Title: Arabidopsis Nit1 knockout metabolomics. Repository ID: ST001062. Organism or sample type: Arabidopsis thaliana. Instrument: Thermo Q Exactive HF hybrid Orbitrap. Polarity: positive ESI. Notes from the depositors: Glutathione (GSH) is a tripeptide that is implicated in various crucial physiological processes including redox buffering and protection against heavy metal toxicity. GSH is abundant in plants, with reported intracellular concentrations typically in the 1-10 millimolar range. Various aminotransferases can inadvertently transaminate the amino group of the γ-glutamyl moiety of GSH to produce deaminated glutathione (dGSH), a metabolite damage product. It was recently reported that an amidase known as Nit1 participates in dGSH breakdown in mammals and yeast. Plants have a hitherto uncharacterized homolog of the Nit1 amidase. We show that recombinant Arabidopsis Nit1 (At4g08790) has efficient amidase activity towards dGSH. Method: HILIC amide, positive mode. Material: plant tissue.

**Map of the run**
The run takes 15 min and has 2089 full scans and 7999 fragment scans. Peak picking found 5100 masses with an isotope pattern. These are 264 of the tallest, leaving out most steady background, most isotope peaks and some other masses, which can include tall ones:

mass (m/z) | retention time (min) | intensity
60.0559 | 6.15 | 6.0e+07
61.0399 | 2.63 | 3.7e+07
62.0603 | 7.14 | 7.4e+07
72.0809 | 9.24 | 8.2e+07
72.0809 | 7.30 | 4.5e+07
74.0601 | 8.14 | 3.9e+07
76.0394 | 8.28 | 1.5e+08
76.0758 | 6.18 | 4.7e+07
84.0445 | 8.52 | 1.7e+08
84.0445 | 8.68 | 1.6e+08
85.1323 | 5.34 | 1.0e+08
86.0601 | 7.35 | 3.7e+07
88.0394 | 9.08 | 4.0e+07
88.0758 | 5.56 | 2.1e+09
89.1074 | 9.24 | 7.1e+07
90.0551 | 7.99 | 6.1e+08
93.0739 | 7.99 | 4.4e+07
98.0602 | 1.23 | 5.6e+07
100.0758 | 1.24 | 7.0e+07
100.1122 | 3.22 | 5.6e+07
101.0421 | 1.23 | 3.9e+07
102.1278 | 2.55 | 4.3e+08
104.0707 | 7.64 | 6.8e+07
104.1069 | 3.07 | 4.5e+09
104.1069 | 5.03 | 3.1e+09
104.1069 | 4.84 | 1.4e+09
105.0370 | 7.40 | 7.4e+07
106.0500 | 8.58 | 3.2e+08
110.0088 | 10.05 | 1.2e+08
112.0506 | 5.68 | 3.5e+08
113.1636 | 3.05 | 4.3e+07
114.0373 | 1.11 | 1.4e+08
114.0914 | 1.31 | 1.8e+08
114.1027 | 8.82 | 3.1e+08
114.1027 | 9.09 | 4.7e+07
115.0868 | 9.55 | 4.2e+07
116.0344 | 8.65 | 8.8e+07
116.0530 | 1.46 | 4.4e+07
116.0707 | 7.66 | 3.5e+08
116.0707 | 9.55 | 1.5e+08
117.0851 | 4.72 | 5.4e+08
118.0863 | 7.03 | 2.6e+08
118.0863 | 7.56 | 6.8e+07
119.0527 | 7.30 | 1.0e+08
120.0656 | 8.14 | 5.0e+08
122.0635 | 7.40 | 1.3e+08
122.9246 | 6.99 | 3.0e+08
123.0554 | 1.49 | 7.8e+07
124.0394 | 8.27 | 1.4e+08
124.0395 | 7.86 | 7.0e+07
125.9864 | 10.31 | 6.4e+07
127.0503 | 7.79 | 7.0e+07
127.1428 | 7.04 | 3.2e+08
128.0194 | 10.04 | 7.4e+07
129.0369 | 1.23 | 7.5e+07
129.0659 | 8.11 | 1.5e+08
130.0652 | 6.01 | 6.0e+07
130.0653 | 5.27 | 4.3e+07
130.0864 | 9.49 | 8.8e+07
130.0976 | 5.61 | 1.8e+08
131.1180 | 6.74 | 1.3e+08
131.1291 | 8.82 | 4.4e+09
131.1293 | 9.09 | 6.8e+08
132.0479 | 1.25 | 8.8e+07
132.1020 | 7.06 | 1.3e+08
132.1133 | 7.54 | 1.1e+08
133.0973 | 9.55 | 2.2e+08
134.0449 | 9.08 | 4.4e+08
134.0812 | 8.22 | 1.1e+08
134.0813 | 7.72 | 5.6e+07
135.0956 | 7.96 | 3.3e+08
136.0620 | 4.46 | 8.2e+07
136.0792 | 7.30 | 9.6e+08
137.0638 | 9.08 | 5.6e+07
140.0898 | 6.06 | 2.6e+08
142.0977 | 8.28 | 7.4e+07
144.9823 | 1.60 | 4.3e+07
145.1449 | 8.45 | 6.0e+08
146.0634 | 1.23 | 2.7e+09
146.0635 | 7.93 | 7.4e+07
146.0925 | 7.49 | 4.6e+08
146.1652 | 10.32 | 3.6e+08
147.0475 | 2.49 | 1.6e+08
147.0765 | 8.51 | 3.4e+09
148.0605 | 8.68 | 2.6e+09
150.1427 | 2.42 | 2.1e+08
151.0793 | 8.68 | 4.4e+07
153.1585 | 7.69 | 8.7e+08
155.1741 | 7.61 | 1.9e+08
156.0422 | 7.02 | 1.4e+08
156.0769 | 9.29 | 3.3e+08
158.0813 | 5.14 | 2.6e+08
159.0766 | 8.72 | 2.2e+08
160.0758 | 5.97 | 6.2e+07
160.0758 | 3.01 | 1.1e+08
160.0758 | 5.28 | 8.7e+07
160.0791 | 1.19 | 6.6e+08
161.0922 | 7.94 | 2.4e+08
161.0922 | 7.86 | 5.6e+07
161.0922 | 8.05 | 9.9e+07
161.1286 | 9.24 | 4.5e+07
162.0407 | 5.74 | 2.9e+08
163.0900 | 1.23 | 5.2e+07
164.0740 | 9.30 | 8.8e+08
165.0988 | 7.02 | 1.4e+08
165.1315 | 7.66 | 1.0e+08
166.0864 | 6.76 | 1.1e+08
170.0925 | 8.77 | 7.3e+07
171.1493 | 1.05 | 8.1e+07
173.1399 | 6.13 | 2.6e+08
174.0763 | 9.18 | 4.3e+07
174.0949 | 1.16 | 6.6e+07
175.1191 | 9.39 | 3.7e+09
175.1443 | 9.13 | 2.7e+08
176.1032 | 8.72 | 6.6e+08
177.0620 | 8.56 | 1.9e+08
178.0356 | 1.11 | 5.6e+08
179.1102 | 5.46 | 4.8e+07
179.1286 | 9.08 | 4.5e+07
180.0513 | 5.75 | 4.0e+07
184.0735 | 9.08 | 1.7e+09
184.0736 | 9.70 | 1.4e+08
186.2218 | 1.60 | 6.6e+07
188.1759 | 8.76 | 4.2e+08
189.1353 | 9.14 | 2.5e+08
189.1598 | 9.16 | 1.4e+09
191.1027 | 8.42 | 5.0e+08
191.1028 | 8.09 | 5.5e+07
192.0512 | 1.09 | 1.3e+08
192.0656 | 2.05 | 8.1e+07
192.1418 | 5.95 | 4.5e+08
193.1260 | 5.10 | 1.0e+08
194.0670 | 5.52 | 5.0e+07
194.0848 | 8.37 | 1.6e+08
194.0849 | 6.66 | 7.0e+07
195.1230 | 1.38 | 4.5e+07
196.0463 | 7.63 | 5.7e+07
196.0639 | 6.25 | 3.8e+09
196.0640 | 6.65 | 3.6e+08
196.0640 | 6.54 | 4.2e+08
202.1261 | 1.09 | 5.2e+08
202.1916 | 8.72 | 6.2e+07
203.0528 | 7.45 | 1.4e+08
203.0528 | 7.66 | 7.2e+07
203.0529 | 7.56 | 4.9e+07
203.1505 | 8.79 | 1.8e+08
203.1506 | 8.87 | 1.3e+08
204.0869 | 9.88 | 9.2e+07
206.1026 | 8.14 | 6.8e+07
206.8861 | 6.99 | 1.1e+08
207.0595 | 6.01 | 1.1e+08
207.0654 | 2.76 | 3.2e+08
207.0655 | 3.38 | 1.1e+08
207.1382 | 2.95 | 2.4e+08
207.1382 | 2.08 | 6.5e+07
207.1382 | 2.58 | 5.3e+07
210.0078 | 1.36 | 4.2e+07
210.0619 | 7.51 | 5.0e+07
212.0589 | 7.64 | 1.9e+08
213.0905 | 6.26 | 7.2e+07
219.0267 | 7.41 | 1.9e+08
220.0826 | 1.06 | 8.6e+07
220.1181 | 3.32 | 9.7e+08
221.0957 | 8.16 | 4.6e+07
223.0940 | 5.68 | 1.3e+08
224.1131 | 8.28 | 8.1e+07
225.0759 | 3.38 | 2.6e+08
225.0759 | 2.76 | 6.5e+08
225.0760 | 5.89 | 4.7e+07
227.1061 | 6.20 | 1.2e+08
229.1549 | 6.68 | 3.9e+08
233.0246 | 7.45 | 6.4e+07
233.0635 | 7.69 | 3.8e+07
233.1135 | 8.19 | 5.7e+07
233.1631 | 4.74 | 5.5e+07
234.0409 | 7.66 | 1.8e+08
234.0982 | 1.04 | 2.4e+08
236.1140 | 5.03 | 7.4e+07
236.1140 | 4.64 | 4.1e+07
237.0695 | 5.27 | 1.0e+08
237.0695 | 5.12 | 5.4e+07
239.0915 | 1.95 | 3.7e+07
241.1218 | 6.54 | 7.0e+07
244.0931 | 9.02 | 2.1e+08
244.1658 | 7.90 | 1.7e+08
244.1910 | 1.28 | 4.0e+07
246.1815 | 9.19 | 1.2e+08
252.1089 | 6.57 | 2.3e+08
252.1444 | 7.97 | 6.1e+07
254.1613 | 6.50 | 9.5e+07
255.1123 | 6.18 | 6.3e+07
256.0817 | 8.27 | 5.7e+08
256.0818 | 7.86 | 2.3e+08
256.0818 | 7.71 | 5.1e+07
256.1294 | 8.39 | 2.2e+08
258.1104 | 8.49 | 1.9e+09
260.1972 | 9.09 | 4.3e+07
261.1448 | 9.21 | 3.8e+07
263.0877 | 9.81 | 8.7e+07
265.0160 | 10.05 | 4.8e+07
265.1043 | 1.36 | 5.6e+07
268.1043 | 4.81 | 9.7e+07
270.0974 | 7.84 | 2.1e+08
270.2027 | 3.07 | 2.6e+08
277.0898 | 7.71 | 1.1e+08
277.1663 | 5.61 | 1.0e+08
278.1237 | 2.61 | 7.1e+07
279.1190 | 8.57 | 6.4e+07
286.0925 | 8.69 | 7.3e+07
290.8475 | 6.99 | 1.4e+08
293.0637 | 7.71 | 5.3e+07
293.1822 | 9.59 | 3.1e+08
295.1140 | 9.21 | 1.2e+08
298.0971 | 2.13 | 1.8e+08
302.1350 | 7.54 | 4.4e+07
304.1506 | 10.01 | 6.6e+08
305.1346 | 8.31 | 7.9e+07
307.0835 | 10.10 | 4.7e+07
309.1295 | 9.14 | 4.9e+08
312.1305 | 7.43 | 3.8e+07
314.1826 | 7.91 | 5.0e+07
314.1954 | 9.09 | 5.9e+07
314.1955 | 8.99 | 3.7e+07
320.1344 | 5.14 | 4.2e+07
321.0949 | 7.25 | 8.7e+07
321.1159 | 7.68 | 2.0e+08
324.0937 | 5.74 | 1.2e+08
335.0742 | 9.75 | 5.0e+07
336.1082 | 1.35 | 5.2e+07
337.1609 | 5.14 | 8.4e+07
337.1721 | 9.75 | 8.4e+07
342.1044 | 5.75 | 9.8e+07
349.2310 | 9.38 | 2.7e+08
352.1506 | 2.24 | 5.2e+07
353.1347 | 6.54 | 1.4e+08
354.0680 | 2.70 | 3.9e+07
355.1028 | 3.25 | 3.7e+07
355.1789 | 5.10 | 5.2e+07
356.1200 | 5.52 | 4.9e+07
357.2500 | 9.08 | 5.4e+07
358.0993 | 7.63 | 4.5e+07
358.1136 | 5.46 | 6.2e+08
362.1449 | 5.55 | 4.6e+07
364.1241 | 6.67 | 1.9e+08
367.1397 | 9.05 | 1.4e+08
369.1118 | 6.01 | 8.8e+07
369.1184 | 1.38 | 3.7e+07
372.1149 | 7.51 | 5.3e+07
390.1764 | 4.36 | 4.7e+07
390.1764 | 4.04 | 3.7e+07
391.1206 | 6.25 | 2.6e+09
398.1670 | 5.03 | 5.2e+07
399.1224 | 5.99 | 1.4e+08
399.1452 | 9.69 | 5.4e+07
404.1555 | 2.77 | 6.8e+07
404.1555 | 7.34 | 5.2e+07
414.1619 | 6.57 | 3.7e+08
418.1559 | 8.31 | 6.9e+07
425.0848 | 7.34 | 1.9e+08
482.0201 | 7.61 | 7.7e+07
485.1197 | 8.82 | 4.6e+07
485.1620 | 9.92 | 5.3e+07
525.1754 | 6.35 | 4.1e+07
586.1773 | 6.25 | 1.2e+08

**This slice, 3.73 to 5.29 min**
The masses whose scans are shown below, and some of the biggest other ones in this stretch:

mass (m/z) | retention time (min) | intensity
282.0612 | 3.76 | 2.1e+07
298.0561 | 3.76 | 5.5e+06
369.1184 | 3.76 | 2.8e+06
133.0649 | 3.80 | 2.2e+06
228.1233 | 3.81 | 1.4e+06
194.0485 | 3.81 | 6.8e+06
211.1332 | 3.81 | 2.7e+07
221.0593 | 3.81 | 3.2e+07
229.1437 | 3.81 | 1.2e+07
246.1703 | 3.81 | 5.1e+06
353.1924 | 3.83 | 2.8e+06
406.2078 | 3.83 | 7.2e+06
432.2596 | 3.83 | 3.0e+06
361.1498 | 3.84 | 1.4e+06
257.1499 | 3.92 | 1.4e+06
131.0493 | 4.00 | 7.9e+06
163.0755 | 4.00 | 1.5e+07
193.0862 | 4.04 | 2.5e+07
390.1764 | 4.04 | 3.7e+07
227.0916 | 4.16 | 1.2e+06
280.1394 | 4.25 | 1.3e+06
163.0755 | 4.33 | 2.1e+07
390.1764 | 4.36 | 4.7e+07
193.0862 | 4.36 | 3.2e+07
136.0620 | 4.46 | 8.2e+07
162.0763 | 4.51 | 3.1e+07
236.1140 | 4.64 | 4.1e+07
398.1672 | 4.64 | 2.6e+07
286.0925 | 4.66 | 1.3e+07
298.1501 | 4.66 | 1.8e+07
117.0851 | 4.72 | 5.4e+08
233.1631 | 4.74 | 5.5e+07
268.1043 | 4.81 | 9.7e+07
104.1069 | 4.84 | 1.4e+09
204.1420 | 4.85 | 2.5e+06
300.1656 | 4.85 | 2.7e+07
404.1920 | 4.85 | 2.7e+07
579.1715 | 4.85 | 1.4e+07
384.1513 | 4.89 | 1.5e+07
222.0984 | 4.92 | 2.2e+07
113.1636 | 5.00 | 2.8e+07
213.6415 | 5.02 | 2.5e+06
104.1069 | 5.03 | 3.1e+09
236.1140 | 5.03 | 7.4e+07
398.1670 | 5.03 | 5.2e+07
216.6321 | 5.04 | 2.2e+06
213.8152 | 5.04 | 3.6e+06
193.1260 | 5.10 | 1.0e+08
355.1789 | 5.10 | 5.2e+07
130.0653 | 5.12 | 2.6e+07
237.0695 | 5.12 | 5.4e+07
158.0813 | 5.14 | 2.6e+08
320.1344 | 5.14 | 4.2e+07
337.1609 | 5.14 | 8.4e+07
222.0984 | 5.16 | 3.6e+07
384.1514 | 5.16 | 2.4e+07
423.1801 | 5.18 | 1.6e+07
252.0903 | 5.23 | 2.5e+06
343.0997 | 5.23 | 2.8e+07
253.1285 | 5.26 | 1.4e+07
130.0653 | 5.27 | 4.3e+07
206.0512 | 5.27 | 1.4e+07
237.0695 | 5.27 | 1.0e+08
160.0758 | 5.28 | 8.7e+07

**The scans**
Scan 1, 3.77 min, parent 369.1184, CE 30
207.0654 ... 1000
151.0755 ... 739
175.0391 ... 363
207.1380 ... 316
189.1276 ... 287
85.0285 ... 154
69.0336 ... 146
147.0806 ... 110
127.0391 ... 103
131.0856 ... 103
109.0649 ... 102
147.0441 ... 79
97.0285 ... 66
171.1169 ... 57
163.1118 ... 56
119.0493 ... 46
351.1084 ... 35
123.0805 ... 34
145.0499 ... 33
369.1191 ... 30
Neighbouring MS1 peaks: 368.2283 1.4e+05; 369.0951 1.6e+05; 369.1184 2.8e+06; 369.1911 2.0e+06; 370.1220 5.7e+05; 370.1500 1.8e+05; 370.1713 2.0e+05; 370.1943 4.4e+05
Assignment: C17H21O9+; most likely C17H22O10 as [M+H-H2O]+. No structure assigned. Confidence 0.97.
Peaks:
m/z 69.0336 C4H5O+
m/z 85.0285 C4H5O2+
m/z 97.0285 C5H5O2+
m/z 109.0649 C7H9O+
m/z 119.0493 C8H7O+
m/z 127.0391 C6H7O3+
m/z 131.0856 C10H11+
m/z 147.0441 C9H7O2+
m/z 147.0806 C10H11O+
m/z 151.0755 C9H11O2+
m/z 163.1118 C11H15O+
m/z 171.1169 C13H15+
m/z 175.0391 C10H7O3+
m/z 189.1276 C13H17O+
m/z 207.0654 C11H11O4+
m/z 207.1380 C13H19O2+
m/z 369.1191 precursor
Candidates for C17H22O10 [M+H-H2O]+, with the chance of each:
0.12 Sinapic acid O-glucoside, COc1cc(C=CC(=O)O)cc(OC)c1OC1OC(CO)C(O)C(O)C1O
0.03 Sinapoylhexoside, COc1cc(C=CC(=O)OC2OC(CO)C(O)C(O)C2O)cc(OC)c1O
0.85 not listed

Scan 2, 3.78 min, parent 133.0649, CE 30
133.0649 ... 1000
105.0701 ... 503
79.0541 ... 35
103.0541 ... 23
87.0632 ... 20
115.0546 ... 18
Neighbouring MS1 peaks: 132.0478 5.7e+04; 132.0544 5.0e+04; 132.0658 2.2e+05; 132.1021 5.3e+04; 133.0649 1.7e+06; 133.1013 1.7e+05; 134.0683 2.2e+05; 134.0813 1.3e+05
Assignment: Ion formula C9H9O+; adduct and structure open. Confidence 1.00.
Peaks:
m/z 79.0541 C6H7+ (C3H2O lost)
m/z 103.0541 C8H7+ (CH2O lost)
m/z 105.0701 C8H9+ (CO lost)
m/z 133.0649 precursor

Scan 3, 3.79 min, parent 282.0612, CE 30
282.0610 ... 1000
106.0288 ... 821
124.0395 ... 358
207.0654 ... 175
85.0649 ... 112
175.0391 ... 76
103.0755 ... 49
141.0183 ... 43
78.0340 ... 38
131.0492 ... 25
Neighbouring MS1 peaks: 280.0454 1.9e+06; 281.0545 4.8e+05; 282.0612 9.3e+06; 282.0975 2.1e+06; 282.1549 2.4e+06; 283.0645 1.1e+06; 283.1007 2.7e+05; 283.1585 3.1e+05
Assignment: Ion formula probably C12H12NO7+. Confidence 0.82.
Peaks:
m/z 78.0340 C5H4N+
m/z 106.0288 C6H4NO+
m/z 124.0395 C6H6NO2+
m/z 141.0183 C6H5O4+
m/z 175.0391 C10H7O3+
m/z 207.0654 C11H11O4+ (CHNO3 lost)
m/z 282.0610 precursor
Candidates for C12H11NO7 [M+H]+, with the chance of each:
0.17 O=C1OC(C(O)COC(=O)c2cccnc2)C(O)=C1O
0.14 O=C1OC(C(O)CO)C(OC(=O)c2cccnc2)=C1O
0.69 not listed

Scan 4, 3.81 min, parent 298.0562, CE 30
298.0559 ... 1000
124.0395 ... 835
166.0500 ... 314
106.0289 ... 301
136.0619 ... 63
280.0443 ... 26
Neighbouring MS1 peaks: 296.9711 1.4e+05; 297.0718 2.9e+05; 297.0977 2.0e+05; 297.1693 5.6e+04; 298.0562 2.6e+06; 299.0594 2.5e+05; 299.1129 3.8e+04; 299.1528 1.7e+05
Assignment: Ion formula probably C12H12NO8+. Confidence 0.83.
Peaks:
m/z 106.0289 C6H4NO+
m/z 124.0395 C6H6NO2+
m/z 166.0500 C8H8NO3+
m/z 298.0559 precursor

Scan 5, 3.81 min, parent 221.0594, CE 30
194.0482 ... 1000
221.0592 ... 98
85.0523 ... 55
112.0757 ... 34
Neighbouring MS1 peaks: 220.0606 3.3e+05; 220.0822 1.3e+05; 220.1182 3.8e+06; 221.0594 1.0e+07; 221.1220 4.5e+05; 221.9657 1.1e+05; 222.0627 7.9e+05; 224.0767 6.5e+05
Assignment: C7H13N2O4S+; most likely C7H12N2O4S as [M+H]+. No structure assigned. Confidence 0.98.
Peaks:
m/z 194.0482 C6H12NO4S+ (HCN lost)
m/z 221.0592 precursor
Candidates for C7H12N2O4S [M+H]+, with the chance of each:
0.16 N#CC1COCCN1CCS(=O)(=O)O (in silico)
0.84 not listed

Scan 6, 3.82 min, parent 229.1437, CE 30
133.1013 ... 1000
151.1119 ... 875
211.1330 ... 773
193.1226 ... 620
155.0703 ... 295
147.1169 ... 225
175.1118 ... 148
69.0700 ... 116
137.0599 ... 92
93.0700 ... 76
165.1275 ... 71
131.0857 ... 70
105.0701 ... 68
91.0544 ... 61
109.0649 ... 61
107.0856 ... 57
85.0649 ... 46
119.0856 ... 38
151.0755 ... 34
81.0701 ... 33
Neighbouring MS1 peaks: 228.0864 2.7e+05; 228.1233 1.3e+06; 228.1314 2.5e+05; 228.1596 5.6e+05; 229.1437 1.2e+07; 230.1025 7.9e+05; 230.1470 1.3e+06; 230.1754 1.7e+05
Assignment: Ion formula C12H21O4+; adduct and structure open. Confidence 1.00.
Peaks:
m/z 69.0700 C5H9+
m/z 85.0649 C5H9O+
m/z 91.0544 C7H7+
m/z 93.0700 C7H9+
m/z 105.0701 C8H9+
m/z 107.0856 C8H11+
m/z 109.0649 C7H9O+
m/z 131.0857 C10H11+
m/z 133.1013 C10H13+
m/z 147.1169 C11H15+
m/z 151.1119 C10H15O+ (C2H6O3 lost)
m/z 155.0703 C8H11O3+ (C4H10O lost)
m/z 165.1275 C11H17O+ (CH2O2 + H2O lost)
m/z 175.1118 C12H15O+ (3 H2O lost)
m/z 193.1226 C12H17O2+ (2 H2O lost)
m/z 211.1330 C12H19O3+ (H2O lost)

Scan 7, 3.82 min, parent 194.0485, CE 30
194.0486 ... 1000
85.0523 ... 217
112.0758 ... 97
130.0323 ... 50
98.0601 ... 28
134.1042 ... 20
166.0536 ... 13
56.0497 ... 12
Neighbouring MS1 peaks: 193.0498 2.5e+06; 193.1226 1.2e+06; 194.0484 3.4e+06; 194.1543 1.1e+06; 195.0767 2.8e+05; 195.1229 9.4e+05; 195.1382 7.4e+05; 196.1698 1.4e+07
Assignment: Elutes with scan 5, which has this ion among its fragments, so it may be a piece broken off in the ion source. Without that clue: Ion formula probably C6H12NO4S+. Possibly formed in the source. Confidence 0.66.
Peaks:
m/z 56.0497 C3H6N+
m/z 98.0601 C5H8NO+ (CH4O3S lost)
m/z 112.0758 C6H10NO+ (H2O3S lost)
m/z 130.0323 C5H8NOS+ (CH2O2 + H2O lost)
m/z 166.0536 C5H12NO3S+ (CO lost)
m/z 194.0486 precursor

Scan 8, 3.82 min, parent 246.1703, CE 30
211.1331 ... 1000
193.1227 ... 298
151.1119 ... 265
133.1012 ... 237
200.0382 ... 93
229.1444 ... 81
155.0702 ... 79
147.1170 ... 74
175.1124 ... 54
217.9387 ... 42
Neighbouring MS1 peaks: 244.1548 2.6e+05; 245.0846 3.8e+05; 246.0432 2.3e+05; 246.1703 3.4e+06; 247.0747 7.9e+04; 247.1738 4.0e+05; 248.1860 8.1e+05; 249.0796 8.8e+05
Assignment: Appears at about the same time as scan 6, and together they fit one molecule, C12H20O4, as [M+H]+ there and [M+NH4]+ here. That would make the ion C12H24NO4+.
Peaks:
m/z 133.1012 C10H13+
m/z 147.1170 C11H15+
m/z 151.1119 C10H15O+
m/z 175.1124 C12H15O+
m/z 193.1227 C12H17O2+ (2 H2O + NH3 lost)
m/z 211.1331 C12H19O3+ (H2O + NH3 lost)
m/z 229.1444 C12H21O4+ (NH3 lost)

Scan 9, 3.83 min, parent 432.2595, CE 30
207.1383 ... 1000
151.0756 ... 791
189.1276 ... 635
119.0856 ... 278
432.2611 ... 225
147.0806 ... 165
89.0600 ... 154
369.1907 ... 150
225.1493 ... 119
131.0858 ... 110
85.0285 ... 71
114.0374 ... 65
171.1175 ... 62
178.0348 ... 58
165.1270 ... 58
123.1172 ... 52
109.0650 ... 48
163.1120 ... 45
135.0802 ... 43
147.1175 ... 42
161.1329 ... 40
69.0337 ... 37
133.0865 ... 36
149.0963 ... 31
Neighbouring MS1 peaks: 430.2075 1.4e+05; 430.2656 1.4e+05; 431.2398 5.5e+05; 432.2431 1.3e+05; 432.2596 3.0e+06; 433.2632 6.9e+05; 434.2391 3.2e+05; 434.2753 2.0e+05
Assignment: The ion is best explained as C21H38NO8+.
Peaks:
m/z 85.0285 C4H5O2+
m/z 89.0600 C4H9O2+
m/z 109.0650 C7H9O+
m/z 119.0856 C9H11+
m/z 123.1172 C9H15+
m/z 131.0858 C10H11+
m/z 135.0802 C9H11O+
m/z 147.0806 C10H11O+
m/z 147.1175 C11H15+
m/z 151.0756 C9H11O2+
m/z 161.1329 C12H17+
m/z 163.1120 C11H15O+
m/z 165.1270 C11H17O+
m/z 171.1175 C13H15+
m/z 178.0348 C5H8NO6+
m/z 189.1276 C13H17O+
m/z 207.1383 C13H19O2+
m/z 225.1493 C13H21O3+
m/z 369.1907 C19H29O7+
m/z 432.2611 precursor

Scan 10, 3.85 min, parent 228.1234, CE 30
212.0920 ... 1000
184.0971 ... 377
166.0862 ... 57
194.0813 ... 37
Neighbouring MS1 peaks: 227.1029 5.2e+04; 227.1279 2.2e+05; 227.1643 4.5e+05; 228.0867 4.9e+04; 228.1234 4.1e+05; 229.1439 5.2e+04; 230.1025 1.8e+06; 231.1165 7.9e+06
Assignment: Ion formula probably C11H18NO4+. Confidence 0.88.
Peaks:
m/z 166.0862 C9H12NO2+ (C2H6O2 lost)
m/z 184.0971 C9H14NO3+ (C2H4O lost)
m/z 212.0920 C10H14NO4+ (CH4 lost)

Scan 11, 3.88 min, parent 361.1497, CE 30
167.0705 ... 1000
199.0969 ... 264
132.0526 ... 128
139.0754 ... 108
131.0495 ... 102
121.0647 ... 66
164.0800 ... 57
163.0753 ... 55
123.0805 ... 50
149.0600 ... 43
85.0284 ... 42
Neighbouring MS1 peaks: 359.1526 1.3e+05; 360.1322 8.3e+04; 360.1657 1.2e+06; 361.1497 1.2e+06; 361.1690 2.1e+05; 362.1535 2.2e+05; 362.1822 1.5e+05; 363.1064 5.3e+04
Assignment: C16H25O9+; most likely C16H24O9 as [M+H]+. No structure assigned. Confidence 0.96.
Peaks:
m/z 85.0284 C4H5O2+
m/z 121.0647 C8H9O+
m/z 123.0805 C8H11O+
m/z 131.0495 C9H7O+
m/z 139.0754 C8H11O2+
m/z 149.0600 C9H9O2+
m/z 163.0753 C10H11O2+
m/z 167.0705 C9H11O3+
m/z 199.0969 C10H15O4+
Candidates for C16H24O9 [M+H]+, with the chance of each:
0.13 COC(=O)C1=COC(OC2OC(CO)C(O)C(O)C2O)C2CCCC12 (in silico)
0.87 not listed

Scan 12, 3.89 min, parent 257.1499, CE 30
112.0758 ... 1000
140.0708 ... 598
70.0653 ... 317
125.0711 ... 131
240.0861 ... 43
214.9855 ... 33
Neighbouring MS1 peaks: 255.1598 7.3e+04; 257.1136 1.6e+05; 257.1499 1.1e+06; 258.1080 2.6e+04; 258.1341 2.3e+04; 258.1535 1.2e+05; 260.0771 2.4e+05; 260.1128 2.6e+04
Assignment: Ion formula C12H21N2O4+; adduct and structure open. Confidence 1.00. Class: Carboxylic acids and derivatives.
Peaks:
m/z 70.0653 C4H8N+
m/z 112.0758 C6H10NO+
m/z 125.0711 C6H9N2O+
m/z 140.0708 C7H10NO2+

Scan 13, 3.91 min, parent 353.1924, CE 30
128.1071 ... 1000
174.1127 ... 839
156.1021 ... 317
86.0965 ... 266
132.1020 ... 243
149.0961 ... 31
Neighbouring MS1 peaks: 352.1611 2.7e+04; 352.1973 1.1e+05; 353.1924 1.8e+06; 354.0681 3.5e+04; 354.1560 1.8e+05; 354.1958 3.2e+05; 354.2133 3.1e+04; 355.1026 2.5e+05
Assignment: Ion formula C14H29N2O8+; adduct and structure open. Confidence 1.00. Class: Carboxylic acids and derivatives.
Peaks:
m/z 86.0965 C5H12N+
m/z 128.1071 C7H14NO+
m/z 132.1020 C6H14NO2+
m/z 156.1021 C8H14NO2+
m/z 174.1127 C8H16NO3+

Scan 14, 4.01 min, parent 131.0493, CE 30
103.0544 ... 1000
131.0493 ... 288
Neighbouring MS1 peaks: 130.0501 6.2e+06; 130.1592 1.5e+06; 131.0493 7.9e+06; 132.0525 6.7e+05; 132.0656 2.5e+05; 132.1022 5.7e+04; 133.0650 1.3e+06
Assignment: Ion formula C9H7O+; adduct and structure open. Confidence 1.00.
Peaks:
m/z 103.0544 C8H7+ (CO lost)
m/z 131.0493 precursor

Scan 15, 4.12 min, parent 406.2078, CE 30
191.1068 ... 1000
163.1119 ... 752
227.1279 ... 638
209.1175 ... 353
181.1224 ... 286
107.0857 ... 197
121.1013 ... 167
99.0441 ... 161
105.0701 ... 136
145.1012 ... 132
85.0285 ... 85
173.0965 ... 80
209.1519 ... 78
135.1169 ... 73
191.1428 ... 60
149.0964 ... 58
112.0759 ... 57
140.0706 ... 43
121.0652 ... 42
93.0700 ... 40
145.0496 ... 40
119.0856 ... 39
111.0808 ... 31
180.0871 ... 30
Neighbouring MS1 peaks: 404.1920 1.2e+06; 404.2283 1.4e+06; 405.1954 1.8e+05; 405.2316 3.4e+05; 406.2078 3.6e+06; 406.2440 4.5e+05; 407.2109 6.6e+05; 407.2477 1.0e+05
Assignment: Ion formula C18H32NO9+; adduct and structure open. Confidence 1.00.
Peaks:
m/z 85.0285 C4H5O2+
m/z 93.0700 C7H9+
m/z 99.0441 C5H7O2+
m/z 105.0701 C8H9+
m/z 107.0857 C8H11+
m/z 121.0652 C8H9O+
m/z 121.1013 C9H13+
m/z 135.1169 C10H15+
m/z 145.1012 C11H13+
m/z 149.0964 C10H13O+
m/z 163.1119 C11H15O+
m/z 173.0965 C12H13O+
m/z 181.1224 C11H17O2+
m/z 191.1068 C12H15O2+
m/z 191.1428 C13H19O+
m/z 209.1175 C12H17O3+
m/z 227.1279 C12H19O4+

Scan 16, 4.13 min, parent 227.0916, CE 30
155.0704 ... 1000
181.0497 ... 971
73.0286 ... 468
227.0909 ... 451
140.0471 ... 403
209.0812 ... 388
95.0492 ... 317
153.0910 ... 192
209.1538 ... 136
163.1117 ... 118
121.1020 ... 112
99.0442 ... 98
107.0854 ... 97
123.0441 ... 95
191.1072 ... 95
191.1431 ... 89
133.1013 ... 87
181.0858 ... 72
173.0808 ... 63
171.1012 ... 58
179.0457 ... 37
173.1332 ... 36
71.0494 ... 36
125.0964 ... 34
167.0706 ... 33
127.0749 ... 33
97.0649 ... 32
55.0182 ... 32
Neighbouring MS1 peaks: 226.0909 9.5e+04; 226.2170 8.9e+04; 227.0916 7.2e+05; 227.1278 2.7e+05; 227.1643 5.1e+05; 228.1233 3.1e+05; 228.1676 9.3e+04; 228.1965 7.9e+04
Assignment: C11H15O5+; most likely C11H14O5 as [M+H]+. No structure assigned. Confidence 0.97. Class: Organooxygen compounds.
Peaks:
m/z 73.0286 C3H5O2+
m/z 95.0492 C6H7O+
m/z 99.0442 C5H7O2+
m/z 107.0854 C8H11+
m/z 121.1020 C9H13+
m/z 123.0441 C7H7O2+
m/z 140.0471 C7H8O3+•
m/z 153.0910 C9H13O2+ (C2H2O3 lost)
m/z 155.0704 C8H11O3+ (C3H4O2 lost)
m/z 171.1012 C9H15O3+ (C2O2 lost)
m/z 173.0808 C8H13O4+ (C3H2O lost)
m/z 181.0497 C9H9O4+ (C2H6O lost)
m/z 181.0858 C10H13O3+ (CH2O2 lost)
m/z 209.0812 C11H13O4+ (H2O lost)
m/z 227.0909 precursor
Candidates for C11H14O5 [M+H]+, with the chance of each:
0.44 COc1cc(C(=O)CCO)cc(OC)c1O
0.03 COc1cc(C(=O)CCO)cc(CO)c1O
0.53 not listed

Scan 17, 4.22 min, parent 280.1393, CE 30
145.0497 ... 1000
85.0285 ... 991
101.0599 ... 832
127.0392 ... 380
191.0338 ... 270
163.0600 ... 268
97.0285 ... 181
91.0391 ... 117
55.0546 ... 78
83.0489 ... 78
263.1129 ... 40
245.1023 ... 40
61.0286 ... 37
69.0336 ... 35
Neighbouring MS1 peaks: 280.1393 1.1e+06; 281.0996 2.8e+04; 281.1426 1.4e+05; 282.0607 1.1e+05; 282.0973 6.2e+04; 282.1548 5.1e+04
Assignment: C11H22NO7+; most likely C11H18O7 as [M+NH4]+. No structure assigned. Confidence 0.98.
Peaks:
m/z 55.0546 C4H7+
m/z 83.0489 C5H7O+
m/z 85.0285 C4H5O2+
m/z 91.0391 C3H7O3+
m/z 97.0285 C5H5O2+
m/z 101.0599 C5H9O2+
m/z 127.0392 C6H7O3+
m/z 145.0497 C6H9O4+
m/z 163.0600 C6H11O5+
m/z 263.1129 C11H19O7+ (NH3 lost)

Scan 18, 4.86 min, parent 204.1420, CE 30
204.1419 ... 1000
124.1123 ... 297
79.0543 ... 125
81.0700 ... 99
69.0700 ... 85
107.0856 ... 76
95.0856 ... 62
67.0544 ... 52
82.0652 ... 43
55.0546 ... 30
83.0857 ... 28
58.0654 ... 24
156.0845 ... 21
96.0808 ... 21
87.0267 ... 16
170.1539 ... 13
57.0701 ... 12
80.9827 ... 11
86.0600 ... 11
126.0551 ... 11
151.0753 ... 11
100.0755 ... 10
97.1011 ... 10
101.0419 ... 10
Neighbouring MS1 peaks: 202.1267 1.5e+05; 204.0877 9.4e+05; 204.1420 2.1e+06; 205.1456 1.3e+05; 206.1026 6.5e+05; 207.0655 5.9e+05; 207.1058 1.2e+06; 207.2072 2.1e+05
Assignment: C10H22NOS+; most likely C10H21NOS as [M+H]+. No structure assigned. This scan alone may not settle the call. Confidence 0.77.
Peaks:
m/z 55.0546 C4H7+
m/z 58.0654 C3H8N+
m/z 67.0544 C5H7+
m/z 69.0700 C5H9+
m/z 79.0543 C6H7+
m/z 81.0700 C6H9+
m/z 82.0652 C5H8N+
m/z 83.0857 C6H11+
m/z 87.0267 C4H7S+
m/z 95.0856 C7H11+
m/z 96.0808 C6H10N+
m/z 107.0856 C8H11+
m/z 124.1123 C8H14N+
m/z 156.0845 C8H14NS+
m/z 170.1539 C10H20NO+ (H2S lost)
m/z 204.1419 precursor

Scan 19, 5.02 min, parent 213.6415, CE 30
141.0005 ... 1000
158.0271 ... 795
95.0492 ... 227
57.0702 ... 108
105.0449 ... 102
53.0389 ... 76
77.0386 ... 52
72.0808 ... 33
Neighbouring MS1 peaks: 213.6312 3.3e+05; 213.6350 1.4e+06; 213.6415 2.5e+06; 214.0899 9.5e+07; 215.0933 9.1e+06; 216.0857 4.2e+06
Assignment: No confident formula. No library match. The spectrum may be mixed.

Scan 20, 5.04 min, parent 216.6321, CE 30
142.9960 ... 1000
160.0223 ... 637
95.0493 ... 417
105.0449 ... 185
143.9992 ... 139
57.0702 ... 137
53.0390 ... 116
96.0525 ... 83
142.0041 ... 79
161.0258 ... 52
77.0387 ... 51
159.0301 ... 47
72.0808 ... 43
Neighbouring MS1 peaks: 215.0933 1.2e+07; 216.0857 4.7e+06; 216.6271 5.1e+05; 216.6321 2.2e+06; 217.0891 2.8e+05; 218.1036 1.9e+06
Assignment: No confident formula. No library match.

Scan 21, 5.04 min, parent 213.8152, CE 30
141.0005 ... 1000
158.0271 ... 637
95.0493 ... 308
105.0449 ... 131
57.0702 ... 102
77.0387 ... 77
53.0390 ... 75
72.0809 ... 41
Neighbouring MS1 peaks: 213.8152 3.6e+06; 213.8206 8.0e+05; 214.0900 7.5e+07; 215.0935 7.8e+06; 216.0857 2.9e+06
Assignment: No confident formula. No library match. The spectrum may be mixed.

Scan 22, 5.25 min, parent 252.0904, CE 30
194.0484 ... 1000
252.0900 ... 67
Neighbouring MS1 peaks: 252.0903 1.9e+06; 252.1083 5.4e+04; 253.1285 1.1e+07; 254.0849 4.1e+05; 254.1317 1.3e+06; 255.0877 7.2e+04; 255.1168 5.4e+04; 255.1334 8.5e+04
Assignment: Ion formula probably C9H18NO5S+. Confidence 0.52.
Peaks:
m/z 194.0484 C6H12NO4S+ (C3H6O lost)
m/z 252.0900 precursor
Candidates for C9H17NO5S [M+H]+, with the chance of each:
0.12 CC(=O)CC1COCCN1CCS(=O)(=O)O (in silico)
0.88 not listed

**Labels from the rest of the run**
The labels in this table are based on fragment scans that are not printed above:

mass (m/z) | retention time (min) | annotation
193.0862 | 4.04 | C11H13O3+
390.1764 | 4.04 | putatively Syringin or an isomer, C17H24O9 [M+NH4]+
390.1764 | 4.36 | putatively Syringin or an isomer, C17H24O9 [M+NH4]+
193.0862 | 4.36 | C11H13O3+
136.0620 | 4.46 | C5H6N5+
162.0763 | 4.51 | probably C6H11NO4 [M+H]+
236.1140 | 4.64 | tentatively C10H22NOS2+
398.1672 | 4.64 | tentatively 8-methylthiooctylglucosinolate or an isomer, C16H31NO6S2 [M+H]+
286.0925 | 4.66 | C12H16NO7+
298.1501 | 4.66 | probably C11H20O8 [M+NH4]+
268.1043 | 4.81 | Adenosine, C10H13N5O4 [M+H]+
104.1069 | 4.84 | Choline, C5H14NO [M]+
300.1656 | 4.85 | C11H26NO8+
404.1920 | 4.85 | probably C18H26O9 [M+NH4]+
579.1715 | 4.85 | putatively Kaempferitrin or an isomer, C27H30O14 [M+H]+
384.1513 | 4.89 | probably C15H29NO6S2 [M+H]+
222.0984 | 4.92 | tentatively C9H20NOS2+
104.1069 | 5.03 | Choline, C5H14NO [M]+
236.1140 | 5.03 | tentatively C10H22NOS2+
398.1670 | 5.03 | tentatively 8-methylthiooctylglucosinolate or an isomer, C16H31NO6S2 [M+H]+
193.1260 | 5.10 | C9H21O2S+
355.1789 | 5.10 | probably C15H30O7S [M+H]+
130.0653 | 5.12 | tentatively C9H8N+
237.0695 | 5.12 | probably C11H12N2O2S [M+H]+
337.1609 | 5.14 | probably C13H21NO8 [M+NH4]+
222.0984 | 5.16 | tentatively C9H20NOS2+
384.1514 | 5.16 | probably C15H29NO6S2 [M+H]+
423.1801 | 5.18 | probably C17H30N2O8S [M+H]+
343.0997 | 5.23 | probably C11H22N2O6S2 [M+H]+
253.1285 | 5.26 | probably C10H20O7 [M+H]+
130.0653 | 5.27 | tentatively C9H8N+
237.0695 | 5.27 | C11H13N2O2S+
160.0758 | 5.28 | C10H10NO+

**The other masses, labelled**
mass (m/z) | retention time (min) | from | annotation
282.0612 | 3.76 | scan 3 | tentatively C12H12NO7+
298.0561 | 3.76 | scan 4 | tentatively C12H12NO8+
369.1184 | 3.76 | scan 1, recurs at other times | probably C17H22O10 [M+H-H2O]+ (perhaps background, or a peak's tail)
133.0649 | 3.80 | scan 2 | C9H9O+
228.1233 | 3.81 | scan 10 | tentatively C11H18NO4+
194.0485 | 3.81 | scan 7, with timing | C6H12NO4S+, probably an in-source fragment of the molecule that gives 221.0593 (C7H12N2O4S)
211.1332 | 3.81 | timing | probably [M+H-H2O]+ of the molecule that gives 229.1437 (C12H20O4)
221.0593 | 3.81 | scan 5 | probably C7H12N2O4S [M+H]+
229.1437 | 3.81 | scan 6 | C12H21O4+, which with 246.1703 and 211.1332 fits [M+H]+ of C12H20O4
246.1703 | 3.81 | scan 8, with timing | probably [M+NH4]+ of the molecule that gives 229.1437 (C12H20O4)
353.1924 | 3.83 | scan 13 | C14H29N2O8+
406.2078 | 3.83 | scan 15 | C18H32NO9+
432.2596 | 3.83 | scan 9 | C21H38NO8+
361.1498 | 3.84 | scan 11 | probably C16H24O9 [M+H]+
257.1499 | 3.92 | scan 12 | C12H21N2O4+
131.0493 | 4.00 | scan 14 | C9H7O+
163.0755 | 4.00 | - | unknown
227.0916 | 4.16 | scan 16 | probably C11H14O5 [M+H]+
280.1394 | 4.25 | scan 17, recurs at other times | probably C11H18O7 [M+NH4]+ (perhaps background, or a peak's tail)
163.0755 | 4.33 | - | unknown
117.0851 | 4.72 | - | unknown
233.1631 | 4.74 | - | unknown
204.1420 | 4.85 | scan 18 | probably C10H21NOS [M+H]+
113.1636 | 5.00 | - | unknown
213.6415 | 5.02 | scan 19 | unknown
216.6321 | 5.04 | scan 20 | unknown
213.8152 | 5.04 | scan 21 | unknown
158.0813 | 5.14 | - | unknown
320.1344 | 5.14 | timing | probably [M+H]+ of the molecule that gives 337.1609 (C13H21NO8)
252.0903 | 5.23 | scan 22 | tentatively C9H18NO5S+
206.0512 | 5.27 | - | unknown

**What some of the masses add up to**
- At 3.81 min, 2 masses probably come from one molecule, C7H12N2O4S: 221.0593 [M+H]+ and 194.0485 fragment.
- At 3.81 min, 3 masses probably come from one molecule, C12H20O4: 229.1437 [M+H]+, 246.1703 [M+NH4]+ and 211.1332 [M+H-H2O]+.
- At 5.14 min, 2 masses probably come from one molecule, C13H21NO8: 337.1609 [M+NH4]+ and 320.1344 [M+H]+.